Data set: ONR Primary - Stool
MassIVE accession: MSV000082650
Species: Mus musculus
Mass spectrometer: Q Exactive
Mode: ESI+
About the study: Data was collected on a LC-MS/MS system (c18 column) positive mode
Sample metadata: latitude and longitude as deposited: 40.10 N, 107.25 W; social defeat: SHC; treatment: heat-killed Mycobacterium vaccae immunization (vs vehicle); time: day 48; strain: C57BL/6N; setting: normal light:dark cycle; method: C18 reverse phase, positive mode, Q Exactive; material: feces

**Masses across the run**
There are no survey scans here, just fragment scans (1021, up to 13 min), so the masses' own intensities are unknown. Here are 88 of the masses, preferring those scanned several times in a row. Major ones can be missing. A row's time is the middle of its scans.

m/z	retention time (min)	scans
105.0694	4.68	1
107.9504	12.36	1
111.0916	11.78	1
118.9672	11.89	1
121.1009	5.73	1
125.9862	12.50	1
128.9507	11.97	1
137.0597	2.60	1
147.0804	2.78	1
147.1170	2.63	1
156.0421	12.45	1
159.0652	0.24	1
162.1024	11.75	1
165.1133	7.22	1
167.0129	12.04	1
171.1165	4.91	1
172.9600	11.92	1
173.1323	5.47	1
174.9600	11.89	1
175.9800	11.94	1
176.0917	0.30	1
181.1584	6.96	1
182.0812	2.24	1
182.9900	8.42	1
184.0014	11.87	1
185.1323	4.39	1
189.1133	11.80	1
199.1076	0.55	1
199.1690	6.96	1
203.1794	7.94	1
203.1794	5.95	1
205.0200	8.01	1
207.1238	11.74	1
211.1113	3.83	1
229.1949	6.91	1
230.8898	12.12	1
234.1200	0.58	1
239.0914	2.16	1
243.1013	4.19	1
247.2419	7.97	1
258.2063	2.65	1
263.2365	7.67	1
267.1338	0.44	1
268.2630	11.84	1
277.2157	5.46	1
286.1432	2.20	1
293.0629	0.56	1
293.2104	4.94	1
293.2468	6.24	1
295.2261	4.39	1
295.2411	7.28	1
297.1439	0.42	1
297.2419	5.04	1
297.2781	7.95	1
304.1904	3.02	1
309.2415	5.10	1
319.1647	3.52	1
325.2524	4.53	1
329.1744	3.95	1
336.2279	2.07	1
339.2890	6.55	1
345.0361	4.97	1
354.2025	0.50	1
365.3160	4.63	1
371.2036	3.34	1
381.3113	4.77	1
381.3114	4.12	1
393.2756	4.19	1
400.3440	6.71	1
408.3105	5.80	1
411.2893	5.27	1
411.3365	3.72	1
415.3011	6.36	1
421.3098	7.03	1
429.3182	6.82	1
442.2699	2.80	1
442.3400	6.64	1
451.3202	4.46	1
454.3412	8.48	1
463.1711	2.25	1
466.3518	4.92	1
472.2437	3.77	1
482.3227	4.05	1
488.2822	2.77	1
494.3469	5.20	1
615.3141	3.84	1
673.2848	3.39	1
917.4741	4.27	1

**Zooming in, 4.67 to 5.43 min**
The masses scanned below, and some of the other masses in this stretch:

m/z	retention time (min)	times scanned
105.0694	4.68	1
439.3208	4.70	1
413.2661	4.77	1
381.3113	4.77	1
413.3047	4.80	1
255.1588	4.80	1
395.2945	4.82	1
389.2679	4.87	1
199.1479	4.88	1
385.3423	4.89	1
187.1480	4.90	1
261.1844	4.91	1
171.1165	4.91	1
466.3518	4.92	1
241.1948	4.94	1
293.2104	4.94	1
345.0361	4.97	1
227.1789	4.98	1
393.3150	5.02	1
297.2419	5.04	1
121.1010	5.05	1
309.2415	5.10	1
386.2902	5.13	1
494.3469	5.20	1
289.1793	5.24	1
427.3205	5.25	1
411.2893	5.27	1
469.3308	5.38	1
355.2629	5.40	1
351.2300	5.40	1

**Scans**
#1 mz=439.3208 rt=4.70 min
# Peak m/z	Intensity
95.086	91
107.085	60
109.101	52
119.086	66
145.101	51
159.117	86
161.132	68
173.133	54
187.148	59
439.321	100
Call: Ion formula C29H43O3+; adduct and structure open.

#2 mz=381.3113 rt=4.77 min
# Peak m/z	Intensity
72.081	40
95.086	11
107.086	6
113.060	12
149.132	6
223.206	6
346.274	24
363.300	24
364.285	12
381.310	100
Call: Assigned product ions: 364.285 C22H38NO3+, 363.300 C22H39N2O2+, 346.274 C22H36NO2+, 113.060 C6H9O2+, 95.086 C7H11+, 72.081 C4H10N+. Ion formula C22H41N2O3+; adduct and structure open.

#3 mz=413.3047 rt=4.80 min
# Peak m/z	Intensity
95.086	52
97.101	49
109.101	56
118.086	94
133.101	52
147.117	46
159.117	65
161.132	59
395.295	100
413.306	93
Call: Peaks explained: 395.295 C27H39O2+, 161.132 C12H17+, 159.117 C12H15+. Ion formula C27H41O3+; adduct and structure open. Likely class: Steroids and steroid derivatives.
Ranked candidates for C27H40O3 [M+H]+: Calcipotriol, C=C1C(=CC=C2CCCC3(C)C2CCC3C(C)C=CC(O)C2CC2)CC(O)CC1O 0.10; other 0.90

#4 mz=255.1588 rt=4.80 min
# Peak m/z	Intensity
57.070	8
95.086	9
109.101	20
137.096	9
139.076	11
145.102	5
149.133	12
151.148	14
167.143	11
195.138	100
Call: Assigned product ions: 195.138 C12H19O2+, 109.101 C8H13+. Ion formula C14H23O4+; adduct and structure open.

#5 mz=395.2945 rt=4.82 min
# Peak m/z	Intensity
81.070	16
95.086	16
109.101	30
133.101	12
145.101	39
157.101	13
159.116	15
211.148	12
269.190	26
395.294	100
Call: Fragment formulas: 269.190 C19H25O+, 145.101 C11H13+, 109.101 C8H13+. Ion formula C27H39O2+; adduct and structure open. Likely class: Steroids and steroid derivatives.

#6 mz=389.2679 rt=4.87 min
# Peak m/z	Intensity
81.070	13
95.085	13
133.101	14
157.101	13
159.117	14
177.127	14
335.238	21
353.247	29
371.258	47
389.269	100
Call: Assigned product ions: 371.258 C24H35O3+, 353.247 C24H33O2+, 335.238 C24H31O+, 159.117 C12H15+. Ion formula C24H37O4+; adduct and structure open.

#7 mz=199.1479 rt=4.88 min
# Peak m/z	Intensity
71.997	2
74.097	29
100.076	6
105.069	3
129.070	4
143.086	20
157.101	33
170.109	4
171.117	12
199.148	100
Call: Assigned product ions: 171.117 C13H15+, 157.101 C12H13+, 143.086 C11H11+. Ion formula C15H19+; adduct and structure open.

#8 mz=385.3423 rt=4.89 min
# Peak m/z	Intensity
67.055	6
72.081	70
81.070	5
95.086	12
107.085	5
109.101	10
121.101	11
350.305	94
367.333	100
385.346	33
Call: Assigned product ions: 367.333 C22H43N2O2+, 350.305 C22H40NO2+. Ion C22H45N2O3+, likely [M+H]+ of C22H44N2O3; structure open.

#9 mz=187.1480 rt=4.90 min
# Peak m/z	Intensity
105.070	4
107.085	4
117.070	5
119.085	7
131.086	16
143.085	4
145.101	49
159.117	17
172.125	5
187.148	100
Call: Assigned product ions: 159.117 C12H15+, 145.101 C11H13+, 131.086 C10H11+, 119.085 C9H11+. Ion formula C14H19+; adduct and structure open. May be an in-source fragment.

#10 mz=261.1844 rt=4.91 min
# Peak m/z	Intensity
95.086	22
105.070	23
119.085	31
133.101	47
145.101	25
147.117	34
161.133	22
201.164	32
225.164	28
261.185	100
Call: Assigned ions: 225.164 C17H21+, 201.164 C15H21+, 147.117 C11H15+, 145.101 C11H13+, 133.101 C10H13+, 119.085 C9H11+. Ion formula C17H25O2+; adduct and structure open.

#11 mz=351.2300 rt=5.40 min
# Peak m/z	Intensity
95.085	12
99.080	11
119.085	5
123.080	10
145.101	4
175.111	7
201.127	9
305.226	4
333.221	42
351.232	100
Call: Assigned ions: 333.221 C24H29O+, 95.085 C7H11+. Best ion formula, uncertain: C24H31O2+.

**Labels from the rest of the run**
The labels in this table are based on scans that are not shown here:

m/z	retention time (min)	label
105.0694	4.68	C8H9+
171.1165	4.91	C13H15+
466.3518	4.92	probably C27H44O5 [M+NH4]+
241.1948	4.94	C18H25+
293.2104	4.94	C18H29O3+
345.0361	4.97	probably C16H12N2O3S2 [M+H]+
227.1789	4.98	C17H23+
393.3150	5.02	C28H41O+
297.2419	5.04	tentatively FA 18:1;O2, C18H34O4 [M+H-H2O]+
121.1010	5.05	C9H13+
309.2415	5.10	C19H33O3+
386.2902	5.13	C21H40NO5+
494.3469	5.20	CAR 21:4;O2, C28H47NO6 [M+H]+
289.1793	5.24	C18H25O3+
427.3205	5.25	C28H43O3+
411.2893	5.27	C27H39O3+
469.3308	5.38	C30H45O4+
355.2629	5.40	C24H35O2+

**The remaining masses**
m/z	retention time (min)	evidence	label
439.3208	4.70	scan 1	C29H43O3+
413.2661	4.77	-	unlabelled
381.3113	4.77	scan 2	C22H41N2O3+
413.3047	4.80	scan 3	C27H41O3+
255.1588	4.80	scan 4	C14H23O4+
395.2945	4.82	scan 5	C27H39O2+
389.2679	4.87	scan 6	C24H37O4+
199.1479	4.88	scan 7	C15H19+
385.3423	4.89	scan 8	probably C22H44N2O3 [M+H]+
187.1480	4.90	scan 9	C14H19+
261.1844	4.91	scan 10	C17H25O2+
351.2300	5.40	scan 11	tentatively C24H31O2+